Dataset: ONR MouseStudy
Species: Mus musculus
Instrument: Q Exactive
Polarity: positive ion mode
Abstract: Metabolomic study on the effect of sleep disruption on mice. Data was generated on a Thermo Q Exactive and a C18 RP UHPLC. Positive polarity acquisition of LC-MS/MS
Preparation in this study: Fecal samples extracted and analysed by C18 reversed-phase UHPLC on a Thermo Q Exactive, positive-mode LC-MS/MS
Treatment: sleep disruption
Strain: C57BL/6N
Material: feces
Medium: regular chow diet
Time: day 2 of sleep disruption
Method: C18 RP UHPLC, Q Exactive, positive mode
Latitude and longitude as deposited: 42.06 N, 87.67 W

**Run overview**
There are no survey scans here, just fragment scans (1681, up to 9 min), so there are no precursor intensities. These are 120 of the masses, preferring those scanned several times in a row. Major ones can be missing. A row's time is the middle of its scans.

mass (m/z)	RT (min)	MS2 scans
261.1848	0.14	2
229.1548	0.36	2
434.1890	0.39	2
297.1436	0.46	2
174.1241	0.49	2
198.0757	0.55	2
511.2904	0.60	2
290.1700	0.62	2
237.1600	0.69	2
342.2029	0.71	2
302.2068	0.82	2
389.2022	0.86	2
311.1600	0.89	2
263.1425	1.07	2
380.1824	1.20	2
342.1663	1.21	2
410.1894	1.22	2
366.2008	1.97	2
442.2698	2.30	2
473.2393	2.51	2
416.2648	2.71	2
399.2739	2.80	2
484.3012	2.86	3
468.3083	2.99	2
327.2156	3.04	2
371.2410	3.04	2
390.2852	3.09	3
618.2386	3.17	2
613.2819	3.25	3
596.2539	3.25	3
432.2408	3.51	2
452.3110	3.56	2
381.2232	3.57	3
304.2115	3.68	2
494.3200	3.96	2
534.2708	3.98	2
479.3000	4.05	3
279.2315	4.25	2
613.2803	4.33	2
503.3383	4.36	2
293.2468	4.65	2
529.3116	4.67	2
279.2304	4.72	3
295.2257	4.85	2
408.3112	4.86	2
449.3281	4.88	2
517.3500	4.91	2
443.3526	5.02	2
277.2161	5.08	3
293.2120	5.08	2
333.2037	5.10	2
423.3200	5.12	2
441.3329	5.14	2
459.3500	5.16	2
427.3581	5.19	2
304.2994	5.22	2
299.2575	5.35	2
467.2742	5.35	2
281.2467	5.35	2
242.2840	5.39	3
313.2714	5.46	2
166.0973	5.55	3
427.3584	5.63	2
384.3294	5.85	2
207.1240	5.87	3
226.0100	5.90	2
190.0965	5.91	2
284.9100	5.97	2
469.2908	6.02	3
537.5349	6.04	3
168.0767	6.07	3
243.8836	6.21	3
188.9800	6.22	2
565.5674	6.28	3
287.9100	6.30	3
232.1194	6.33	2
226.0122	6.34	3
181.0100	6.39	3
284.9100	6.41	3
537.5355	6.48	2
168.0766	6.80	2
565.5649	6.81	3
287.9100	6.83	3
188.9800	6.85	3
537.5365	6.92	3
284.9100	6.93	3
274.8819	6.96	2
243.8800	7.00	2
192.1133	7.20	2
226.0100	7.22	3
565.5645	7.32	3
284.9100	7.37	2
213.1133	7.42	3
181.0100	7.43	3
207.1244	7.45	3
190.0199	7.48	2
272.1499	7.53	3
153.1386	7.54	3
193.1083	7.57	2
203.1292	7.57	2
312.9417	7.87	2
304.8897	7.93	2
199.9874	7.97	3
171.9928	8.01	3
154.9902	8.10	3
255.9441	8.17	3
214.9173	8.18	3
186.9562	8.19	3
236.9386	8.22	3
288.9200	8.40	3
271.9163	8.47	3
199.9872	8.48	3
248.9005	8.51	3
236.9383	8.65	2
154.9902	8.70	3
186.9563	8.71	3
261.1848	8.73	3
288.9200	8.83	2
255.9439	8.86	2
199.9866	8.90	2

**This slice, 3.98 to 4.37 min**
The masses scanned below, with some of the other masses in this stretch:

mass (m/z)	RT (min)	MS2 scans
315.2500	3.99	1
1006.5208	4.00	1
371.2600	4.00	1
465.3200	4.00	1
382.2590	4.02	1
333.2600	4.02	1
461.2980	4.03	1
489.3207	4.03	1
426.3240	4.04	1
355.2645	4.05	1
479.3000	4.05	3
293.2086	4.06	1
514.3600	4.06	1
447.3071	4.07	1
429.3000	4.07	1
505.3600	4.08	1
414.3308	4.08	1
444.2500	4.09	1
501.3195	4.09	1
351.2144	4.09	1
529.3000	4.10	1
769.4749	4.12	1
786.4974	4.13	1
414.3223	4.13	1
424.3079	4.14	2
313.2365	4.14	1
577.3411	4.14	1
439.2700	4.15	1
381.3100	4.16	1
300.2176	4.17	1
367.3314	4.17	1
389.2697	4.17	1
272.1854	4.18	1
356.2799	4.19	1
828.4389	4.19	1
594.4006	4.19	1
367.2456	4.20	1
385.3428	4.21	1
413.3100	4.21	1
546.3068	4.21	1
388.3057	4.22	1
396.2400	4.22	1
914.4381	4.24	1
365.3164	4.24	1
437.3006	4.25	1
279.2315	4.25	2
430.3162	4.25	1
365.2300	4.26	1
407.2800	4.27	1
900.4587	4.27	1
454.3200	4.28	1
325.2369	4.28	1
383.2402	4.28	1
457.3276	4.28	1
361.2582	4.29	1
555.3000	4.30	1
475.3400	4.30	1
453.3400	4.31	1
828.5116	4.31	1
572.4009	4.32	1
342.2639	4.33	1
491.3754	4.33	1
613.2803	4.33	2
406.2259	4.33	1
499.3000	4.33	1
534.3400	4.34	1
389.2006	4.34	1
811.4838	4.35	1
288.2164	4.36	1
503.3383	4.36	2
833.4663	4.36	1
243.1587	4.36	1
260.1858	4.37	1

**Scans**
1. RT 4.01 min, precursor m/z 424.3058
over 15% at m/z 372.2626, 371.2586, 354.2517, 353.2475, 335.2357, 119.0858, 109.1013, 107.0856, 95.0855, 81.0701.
Formula C24H38O5, ion [M+NH4]+. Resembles 3-Dehydrocholic acid (CC(CCC(=O)O)C1CCC2C3C(O)CC4CC(=O)CCC4(C)C3CC(O)C12C) but not peak for peak; possibly an isomer.
Peaks: 81.0701 C6H9+; 95.0855 C7H11+; 107.0856 C8H11+; 119.0858 C9H11+; 335.2357 C24H31O+; 353.2475 C24H33O2+; 371.2586 C24H35O3+

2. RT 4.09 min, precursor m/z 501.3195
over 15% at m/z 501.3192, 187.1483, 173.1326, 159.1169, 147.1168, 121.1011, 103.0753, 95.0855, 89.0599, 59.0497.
Fragments with one fitting formula: 173.1326 C13H17+, 159.1169 C12H15+, 147.1168 C11H15+, 121.1011 C9H13+, 95.0855 C7H11+, 89.0599 C4H9O2+, 59.0497 C3H7O+.

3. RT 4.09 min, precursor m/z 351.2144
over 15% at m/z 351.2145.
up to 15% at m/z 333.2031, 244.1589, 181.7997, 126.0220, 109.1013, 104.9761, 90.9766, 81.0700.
Ion formula probably C20H31O5+. This scan alone may not settle the call.

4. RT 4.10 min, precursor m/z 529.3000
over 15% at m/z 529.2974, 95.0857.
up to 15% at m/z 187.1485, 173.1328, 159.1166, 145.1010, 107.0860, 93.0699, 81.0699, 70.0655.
Fragments with one fitting formula: 173.1328 C13H17+, 159.1166 C12H15+, 145.1010 C11H13+, 107.0860 C8H11+, 95.0857 C7H11+, 93.0699 C7H9+, 81.0699 C6H9+, 70.0655 C4H8N+.

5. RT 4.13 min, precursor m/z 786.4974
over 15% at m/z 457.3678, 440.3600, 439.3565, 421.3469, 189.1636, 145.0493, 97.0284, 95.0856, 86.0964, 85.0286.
The ion is C41H72NO13+. Confidence 0.98.
Peaks: 85.0286 C4H5O2+; 95.0856 C7H11+; 97.0284 C5H5O2+; 145.0493 C6H9O4+; 189.1636 C14H21+; 421.3469 C30H45O+; 439.3565 C30H47O2+; 457.3678 C30H49O3+

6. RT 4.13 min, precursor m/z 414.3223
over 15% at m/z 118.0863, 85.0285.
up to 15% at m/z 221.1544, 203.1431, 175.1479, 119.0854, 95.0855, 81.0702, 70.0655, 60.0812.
Ion formula probably C23H44NO5+. Confidence 0.88.
Peaks: 60.0812 C3H10N+; 70.0655 C4H8N+; 81.0702 C6H9+; 85.0285 C4H5O2+; 95.0855 C7H11+; 118.0863 C5H12NO2+; 221.1544 C14H21O2+

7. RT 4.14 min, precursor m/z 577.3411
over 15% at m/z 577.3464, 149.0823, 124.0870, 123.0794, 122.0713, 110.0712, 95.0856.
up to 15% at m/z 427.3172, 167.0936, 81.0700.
Fragments with one fitting formula: 95.0856 C7H11+, 81.0700 C6H9+.

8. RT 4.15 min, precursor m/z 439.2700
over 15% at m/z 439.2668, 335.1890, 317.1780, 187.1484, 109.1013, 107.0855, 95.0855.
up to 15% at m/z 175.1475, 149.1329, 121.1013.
Fragments with one fitting formula: 149.1329 C11H17+, 121.1013 C9H13+, 109.1013 C8H13+, 107.0855 C8H11+, 95.0855 C7H11+. Candidate ion formulas, none certain: C25H35N4O3+, score 0.19.

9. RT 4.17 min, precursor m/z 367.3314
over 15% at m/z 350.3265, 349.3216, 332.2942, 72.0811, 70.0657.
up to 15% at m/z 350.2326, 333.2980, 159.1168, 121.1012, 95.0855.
The ion is C22H43N2O2+. Confidence 0.99.
Peaks: 70.0657 C4H8N+; 72.0811 C4H10N+; 95.0855 C7H11+; 121.1012 C9H13+; 159.1168 C12H15+; 332.2942 C22H38NO+; 349.3216 C22H41N2O+

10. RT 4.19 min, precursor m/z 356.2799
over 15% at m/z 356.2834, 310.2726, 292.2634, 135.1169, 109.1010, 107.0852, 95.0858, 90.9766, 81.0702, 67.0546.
C20H38NO4+; most likely C20H37NO4 as [M+H]+. No structure assigned. This scan alone may not settle the call. Confidence 0.81.
Peaks: 67.0546 C5H7+; 81.0702 C6H9+; 95.0858 C7H11+; 107.0852 C8H11+; 109.1010 C8H13+; 135.1169 C10H15+; 292.2634 C19H34NO+; 310.2726 C19H36NO2+; 356.2834 precursor
Chance of each structure for C20H37NO4 [M+H]+: 0.05 18-(carboxymethylamino)octadec-9-enoic acid, O=C(O)CCCCCCCC=CCCCCCCCCNCC(=O)O; 0.05 NC(CCCCCCCCC=CCCCCCCCC(=O)O)C(=O)O (in silico); 0.90 other

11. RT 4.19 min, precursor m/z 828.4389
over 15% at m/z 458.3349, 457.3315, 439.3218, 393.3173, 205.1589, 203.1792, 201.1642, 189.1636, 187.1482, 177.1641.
C41H66NO16+; most likely C41H62O16 as [M+NH4]+. No structure assigned. Confidence 0.98.
Peaks: 177.1641 C13H21+; 187.1482 C14H19+; 189.1636 C14H21+; 201.1642 C15H21+; 203.1792 C15H23+; 205.1589 C14H21O+; 393.3173 C28H41O+; 439.3218 C29H43O3+; 457.3315 C29H45O4+

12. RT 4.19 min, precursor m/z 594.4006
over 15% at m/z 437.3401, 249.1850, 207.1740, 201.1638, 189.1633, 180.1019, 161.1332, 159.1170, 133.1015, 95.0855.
The ion is C33H56NO8+. This scan alone may not settle the call. Confidence 0.91.
Peaks: 95.0855 C7H11+; 133.1015 C10H13+; 159.1170 C12H15+; 161.1332 C12H17+; 180.1019 C10H14NO2+; 189.1633 C14H21+; 201.1638 C15H21+; 207.1740 C14H23O+; 249.1850 C16H25O2+; 437.3401 C30H45O2+

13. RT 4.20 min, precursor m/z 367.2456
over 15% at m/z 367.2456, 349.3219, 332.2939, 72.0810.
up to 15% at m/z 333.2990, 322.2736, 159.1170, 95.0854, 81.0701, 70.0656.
Fragments with one fitting formula: 159.1170 C12H15+, 95.0854 C7H11+, 81.0701 C6H9+, 72.0810 C4H10N+, 70.0656 C4H8N+.

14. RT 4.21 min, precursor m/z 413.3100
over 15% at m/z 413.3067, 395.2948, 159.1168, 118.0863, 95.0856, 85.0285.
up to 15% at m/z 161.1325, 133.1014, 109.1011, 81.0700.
Fragments with one fitting formula: 161.1325 C12H17+, 159.1168 C12H15+, 133.1014 C10H13+, 118.0863 C5H12NO2+, 109.1011 C8H13+, 95.0856 C7H11+, 85.0285 C4H5O2+, 81.0700 C6H9+.

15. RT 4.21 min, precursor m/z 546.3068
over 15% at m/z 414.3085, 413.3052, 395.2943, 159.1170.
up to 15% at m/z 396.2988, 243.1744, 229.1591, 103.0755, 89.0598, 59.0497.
Ion formula probably C27H48NO8S+.

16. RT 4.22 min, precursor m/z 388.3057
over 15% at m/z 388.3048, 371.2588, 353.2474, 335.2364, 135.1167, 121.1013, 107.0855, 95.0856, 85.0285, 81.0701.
Level 3: CAR 14:0;O | C21H41NO5 | [M+H]+.
Peaks: 81.0701 C6H9+; 85.0285 C4H5O2+; 95.0856 C7H11+; 107.0855 C8H11+; 121.1013 C9H13+; 135.1167 C10H15+; 388.3048 precursor

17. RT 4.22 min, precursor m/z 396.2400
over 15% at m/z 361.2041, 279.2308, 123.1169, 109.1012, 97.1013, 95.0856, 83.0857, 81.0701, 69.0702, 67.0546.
C18H38NO6S+; most likely C18H34O6S as [M+NH4]+. No structure assigned. Confidence 0.88.
Peaks: 67.0546 C5H7+; 69.0702 C5H9+; 81.0701 C6H9+; 83.0857 C6H11+; 95.0856 C7H11+; 97.1013 C7H13+; 109.1012 C8H13+; 123.1169 C9H15+; 361.2041 C18H33O5S+

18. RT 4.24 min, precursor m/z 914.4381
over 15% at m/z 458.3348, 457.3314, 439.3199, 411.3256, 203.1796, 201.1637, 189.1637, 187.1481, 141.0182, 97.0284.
C44H68NO19+; most likely C44H64O19 as [M+NH4]+. No structure assigned. Confidence 0.92.
Peaks: 97.0284 C5H5O2+; 141.0182 C6H5O4+; 187.1481 C14H19+; 189.1637 C14H21+; 201.1637 C15H21+; 203.1796 C15H23+; 411.3256 C28H43O2+; 439.3199 C29H43O3+; 457.3314 C29H45O4+

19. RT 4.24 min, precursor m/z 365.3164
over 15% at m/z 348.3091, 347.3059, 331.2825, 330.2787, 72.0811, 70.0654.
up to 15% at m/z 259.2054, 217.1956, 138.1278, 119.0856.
Tentatively the lipid FA 18:3;O amide of putrescine (C22H40N2O2, [M+H]+). Confidence 0.81.
Peaks: 70.0654 C4H8N+; 72.0811 C4H10N+; 119.0856 C9H11+; 138.1278 C9H16N+; 217.1956 C16H25+; 330.2787 C22H36NO+; 347.3059 C22H39N2O+

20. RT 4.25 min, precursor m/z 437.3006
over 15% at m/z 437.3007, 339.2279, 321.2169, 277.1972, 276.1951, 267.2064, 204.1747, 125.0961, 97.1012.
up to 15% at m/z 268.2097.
Ion formula probably C24H41N2O5+. Confidence 0.64.
Peaks: 97.1012 C7H13+; 125.0961 C8H13O+; 204.1747 C14H22N+; 267.2064 C15H27N2O2+; 276.1951 C17H26NO2+; 321.2169 C18H29N2O3+; 339.2279 C18H31N2O4+; 437.3007 precursor

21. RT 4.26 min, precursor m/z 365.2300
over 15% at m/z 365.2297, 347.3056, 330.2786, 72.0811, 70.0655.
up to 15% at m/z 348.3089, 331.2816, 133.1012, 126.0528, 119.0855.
Fragments with one fitting formula: 133.1012 C10H13+, 119.0855 C9H11+, 72.0811 C4H10N+, 70.0655 C4H8N+.

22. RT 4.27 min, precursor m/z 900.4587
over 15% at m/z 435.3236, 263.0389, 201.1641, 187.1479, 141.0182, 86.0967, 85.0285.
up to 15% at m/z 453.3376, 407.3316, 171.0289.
Fragments with one fitting formula: 86.0967 C5H12N+, 85.0285 C4H5O2+.

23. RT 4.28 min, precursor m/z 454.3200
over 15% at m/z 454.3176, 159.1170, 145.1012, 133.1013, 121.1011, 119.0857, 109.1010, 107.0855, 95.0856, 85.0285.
Tentatively the lipid CAR 18:3;O2 (C25H43NO6, [M+H]+). Confidence 0.76.
Peaks: 85.0285 C4H5O2+; 95.0856 C7H11+; 107.0855 C8H11+; 109.1010 C8H13+; 119.0857 C9H11+; 121.1011 C9H13+; 133.1013 C10H13+; 145.1012 C11H13+; 159.1170 C12H15+; 454.3176 precursor

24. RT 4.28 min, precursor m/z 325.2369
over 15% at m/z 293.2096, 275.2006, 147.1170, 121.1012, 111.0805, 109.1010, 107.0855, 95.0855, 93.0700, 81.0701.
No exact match. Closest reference: FA 18:2;O3 ([M+H-H2O]+ 311.2217), shifted by +14.0157 (+CH2). That gives C19H33O4+. The link is tentative.
Peaks: 81.0701 C6H9+; 93.0700 C7H9+; 95.0855 C7H11+; 107.0855 C8H11+; 109.1010 C8H13+; 111.0805 C7H11O+; 121.1012 C9H13+; 147.1170 C11H15+; 275.2006 C18H27O2+; 293.2096 C18H29O3+

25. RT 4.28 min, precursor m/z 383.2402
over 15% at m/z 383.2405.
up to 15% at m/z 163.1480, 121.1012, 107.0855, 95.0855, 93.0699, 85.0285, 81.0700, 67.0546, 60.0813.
C19H36NaO6+; most likely C19H36O6 as [M+Na]+. No structure assigned. This ion alone may not settle the call. Confidence 0.84.
Peaks: 67.0546 C5H7+; 81.0700 C6H9+; 85.0285 C4H5O2+; 93.0699 C7H9+; 95.0855 C7H11+; 107.0855 C8H11+; 121.1012 C9H13+; 163.1480 C12H19+; 383.2405 precursor

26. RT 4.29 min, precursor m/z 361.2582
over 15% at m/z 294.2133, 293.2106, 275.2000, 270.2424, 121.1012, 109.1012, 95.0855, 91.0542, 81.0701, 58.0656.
Comes out with scan 25, and the two masses fit one molecule, C19H36O6, as [M+Na]+ there and [M+H]+ here. Tentatively the lipid FA 18:1;O4 methyl ester (C19H36O6, [M+H]+). Confidence 0.57.
Peaks: 81.0701 C6H9+; 91.0542 C7H7+; 95.0855 C7H11+; 109.1012 C8H13+; 121.1012 C9H13+; 275.2000 C18H27O2+; 293.2106 C18H29O3+

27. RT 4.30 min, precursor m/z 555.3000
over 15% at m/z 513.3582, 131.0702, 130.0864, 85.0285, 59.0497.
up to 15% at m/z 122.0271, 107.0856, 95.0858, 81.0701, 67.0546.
Fragments with one fitting formula: 107.0856 C8H11+, 95.0858 C7H11+, 85.0285 C4H5O2+, 81.0701 C6H9+, 67.0546 C5H7+, 59.0497 C3H7O+.

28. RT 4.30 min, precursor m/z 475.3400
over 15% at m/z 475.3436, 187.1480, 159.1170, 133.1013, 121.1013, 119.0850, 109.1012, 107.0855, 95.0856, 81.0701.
Fragments with one fitting formula: 159.1170 C12H15+, 133.1013 C10H13+, 121.1013 C9H13+, 119.0850 C9H11+, 109.1012 C8H13+, 107.0855 C8H11+, 95.0856 C7H11+, 81.0701 C6H9+.

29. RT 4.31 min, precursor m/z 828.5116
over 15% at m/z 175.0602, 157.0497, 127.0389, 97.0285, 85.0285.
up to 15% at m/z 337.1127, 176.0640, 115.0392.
C43H74NO14+; most likely C43H70O14 as [M+NH4]+. No structure assigned. Confidence 0.88.
Peaks: 85.0285 C4H5O2+; 97.0285 C5H5O2+; 115.0392 C5H7O3+; 127.0389 C6H7O3+; 157.0497 C7H9O4+; 175.0602 C7H11O5+

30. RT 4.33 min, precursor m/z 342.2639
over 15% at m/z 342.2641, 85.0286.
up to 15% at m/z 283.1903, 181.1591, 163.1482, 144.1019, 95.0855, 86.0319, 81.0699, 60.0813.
acylcarnitine; CAR 12:1; C19H35NO4; [M+H]+. Double-bond position and branching are not determined.
Peaks: 60.0813 C3H10N+; 81.0699 C6H9+; 85.0286 C4H5O2+; 163.1482 C12H19+; 181.1591 C12H21O+; 283.1903 C16H27O4+; 342.2641 precursor

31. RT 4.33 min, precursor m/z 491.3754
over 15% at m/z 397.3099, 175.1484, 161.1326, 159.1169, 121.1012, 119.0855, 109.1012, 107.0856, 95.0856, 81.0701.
C30H51O5+; most likely C30H50O5 as [M+H]+. No structure assigned. Confidence 0.88.
Peaks: 81.0701 C6H9+; 95.0856 C7H11+; 107.0856 C8H11+; 109.1012 C8H13+; 119.0855 C9H11+; 121.1012 C9H13+; 159.1169 C12H15+; 161.1326 C12H17+; 175.1484 C13H19+; 397.3099 C27H41O2+

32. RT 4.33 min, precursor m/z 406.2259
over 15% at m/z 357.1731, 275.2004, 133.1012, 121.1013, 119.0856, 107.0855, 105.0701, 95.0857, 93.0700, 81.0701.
Fragments with one fitting formula: 133.1012 C10H13+, 121.1013 C9H13+, 119.0856 C9H11+, 107.0855 C8H11+, 105.0701 C8H9+, 95.0857 C7H11+, 93.0700 C7H9+, 81.0701 C6H9+. Candidate ion formulas, none certain: C19H36NO6S+, score 0.26.

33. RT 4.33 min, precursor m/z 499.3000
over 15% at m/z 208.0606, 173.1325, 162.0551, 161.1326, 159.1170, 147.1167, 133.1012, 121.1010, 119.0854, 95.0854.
Ion formula probably C28H44NaO6+. This ion alone may not settle the call. Confidence 0.67.
Peaks: 95.0854 C7H11+; 119.0854 C9H11+; 121.1010 C9H13+; 133.1012 C10H13+; 147.1167 C11H15+; 159.1170 C12H15+; 161.1326 C12H17+; 173.1325 C13H17+

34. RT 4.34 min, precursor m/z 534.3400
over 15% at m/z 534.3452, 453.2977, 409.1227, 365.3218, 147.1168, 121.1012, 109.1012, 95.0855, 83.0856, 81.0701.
Ion formula probably C28H49NNaO7+. This ion alone may not settle the call. Confidence 0.74.
Peaks: 81.0701 C6H9+; 83.0856 C6H11+; 95.0855 C7H11+; 109.1012 C8H13+; 121.1012 C9H13+; 147.1168 C11H15+; 365.3218 C27H41+; 534.3452 precursor

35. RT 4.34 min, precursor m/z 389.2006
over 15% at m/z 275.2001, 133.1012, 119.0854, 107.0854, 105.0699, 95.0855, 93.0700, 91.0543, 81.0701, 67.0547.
Fragments with one fitting formula: 133.1012 C10H13+, 119.0854 C9H11+, 107.0854 C8H11+, 105.0699 C8H9+, 95.0855 C7H11+, 93.0700 C7H9+, 91.0543 C7H7+, 81.0701 C6H9+, 67.0547 C5H7+. Candidate ion formulas, none certain: C20H29N4O2S+, score 0.14.

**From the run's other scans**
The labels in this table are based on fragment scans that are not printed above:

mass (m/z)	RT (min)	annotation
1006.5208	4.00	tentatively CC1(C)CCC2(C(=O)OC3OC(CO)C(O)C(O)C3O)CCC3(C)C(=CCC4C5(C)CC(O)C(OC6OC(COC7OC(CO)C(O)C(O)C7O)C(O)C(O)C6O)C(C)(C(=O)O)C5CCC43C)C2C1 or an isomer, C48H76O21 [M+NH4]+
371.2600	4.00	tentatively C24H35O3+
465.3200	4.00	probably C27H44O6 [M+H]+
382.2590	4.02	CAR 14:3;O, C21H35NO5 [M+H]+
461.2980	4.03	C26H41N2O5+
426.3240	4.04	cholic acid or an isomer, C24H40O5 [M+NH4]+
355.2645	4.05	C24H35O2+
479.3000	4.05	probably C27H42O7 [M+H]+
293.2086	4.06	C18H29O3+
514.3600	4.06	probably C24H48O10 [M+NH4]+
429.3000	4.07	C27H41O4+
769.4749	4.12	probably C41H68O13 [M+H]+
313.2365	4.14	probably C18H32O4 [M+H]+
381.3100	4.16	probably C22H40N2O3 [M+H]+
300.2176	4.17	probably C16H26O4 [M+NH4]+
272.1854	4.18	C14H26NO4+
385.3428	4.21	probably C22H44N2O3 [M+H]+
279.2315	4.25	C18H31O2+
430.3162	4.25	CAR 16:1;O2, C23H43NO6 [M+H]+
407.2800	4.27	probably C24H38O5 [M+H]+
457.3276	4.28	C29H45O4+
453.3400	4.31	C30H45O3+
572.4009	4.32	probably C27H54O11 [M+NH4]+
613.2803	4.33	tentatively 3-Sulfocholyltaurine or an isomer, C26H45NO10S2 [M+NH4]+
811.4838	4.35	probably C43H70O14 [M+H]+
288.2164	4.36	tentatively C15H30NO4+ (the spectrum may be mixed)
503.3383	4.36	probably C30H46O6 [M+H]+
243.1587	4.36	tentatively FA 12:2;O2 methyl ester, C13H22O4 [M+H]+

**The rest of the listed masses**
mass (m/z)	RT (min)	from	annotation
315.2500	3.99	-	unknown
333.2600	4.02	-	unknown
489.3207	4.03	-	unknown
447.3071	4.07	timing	probably [M+H-H2O]+ of the molecule that gives 465.3200 (C27H44O6)
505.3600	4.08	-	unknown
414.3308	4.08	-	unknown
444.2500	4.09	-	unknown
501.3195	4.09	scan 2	unknown
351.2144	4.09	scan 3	tentatively C20H31O5+
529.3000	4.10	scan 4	unknown
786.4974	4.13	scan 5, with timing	probably [M+NH4]+ of the molecule that gives 769.4749 (C41H68O13)
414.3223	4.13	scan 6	tentatively C23H44NO5+
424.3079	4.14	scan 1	tentatively 3-Dehydrocholic acid or an isomer, C24H38O5 [M+NH4]+
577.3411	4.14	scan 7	unknown
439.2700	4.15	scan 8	unknown
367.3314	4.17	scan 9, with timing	probably [M+H-H2O]+ of the molecule that gives 385.3428 (C22H44N2O3)
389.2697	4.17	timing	probably [M+H-H2O]+ of the molecule that gives 424.3079 (tentatively 3-Dehydrocholic acid or an isomer)
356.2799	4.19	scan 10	probably C20H37NO4 [M+H]+
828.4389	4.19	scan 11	probably C41H62O16 [M+NH4]+
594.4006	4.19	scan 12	probably C33H56NO8+
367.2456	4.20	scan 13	unknown
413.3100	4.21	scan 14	unknown
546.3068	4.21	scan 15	tentatively C27H48NO8S+
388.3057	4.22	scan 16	CAR 14:0;O, C21H41NO5 [M+H]+
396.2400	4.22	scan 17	probably C18H34O6S [M+NH4]+
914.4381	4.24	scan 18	probably C44H64O19 [M+NH4]+
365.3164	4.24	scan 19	tentatively FA 18:3;O amide of putrescine, C22H40N2O2 [M+H]+
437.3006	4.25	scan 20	tentatively C24H41N2O5+
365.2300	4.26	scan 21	unknown
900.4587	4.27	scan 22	unknown
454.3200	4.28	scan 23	tentatively CAR 18:3;O2, C25H43NO6 [M+H]+
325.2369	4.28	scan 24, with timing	probably [M+H-2H2O]+ of the molecule that gives 361.2582 (tentatively FA 18:1;O4 methyl ester)
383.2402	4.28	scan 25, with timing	probably [M+Na]+ of the molecule that gives 361.2582 (tentatively FA 18:1;O4 methyl ester)
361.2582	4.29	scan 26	tentatively FA 18:1;O4 methyl ester, C19H36O6 [M+H]+
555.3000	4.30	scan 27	unknown
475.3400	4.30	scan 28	unknown
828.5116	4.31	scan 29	probably C43H70O14 [M+NH4]+
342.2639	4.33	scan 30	CAR 12:1, C19H35NO4 [M+H]+
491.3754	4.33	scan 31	probably C30H50O5 [M+H]+
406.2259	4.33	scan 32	unknown
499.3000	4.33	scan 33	tentatively C28H44NaO6+
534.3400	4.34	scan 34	tentatively C28H49NNaO7+
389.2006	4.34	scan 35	unknown
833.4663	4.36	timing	probably [M+Na]+ of the molecule that gives 828.5116 (C43H70O14)
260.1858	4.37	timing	probably [M+NH4]+ of the molecule that gives 243.1587 (tentatively FA 12:2;O2 methyl ester)

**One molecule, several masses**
- At 4.00 min, 2 masses probably come from one molecule, C27H44O6: 465.3200 [M+H]+ and 447.3071 [M+H-H2O]+.
- At 4.12 min, 2 masses probably come from one molecule, C41H68O13: 769.4749 [M+H]+ and 786.4974 [M+NH4]+.
- At 4.14 min, 2 masses probably come from one molecule, tentatively 3-Dehydrocholic acid or an isomer (C24H38O5): 424.3079 [M+NH4]+ and 389.2697 [M+H-H2O]+.
- At 4.21 min, 2 masses probably come from one molecule, C22H44N2O3: 385.3428 [M+H]+ and 367.3314 [M+H-H2O]+.
- At 4.29 min, 3 masses probably come from one molecule, tentatively FA 18:1;O4 methyl ester (C19H36O6): 361.2582 [M+H]+, 383.2402 [M+Na]+ and 325.2369 [M+H-2H2O]+.
- At 4.31 min, 2 masses probably come from one molecule, C43H70O14: 828.5116 [M+NH4]+ and 833.4663 [M+Na]+.
- At 4.36 min, 2 masses probably come from one molecule, tentatively FA 12:2;O2 methyl ester (C13H22O4): 243.1587 [M+H]+ and 260.1858 [M+NH4]+.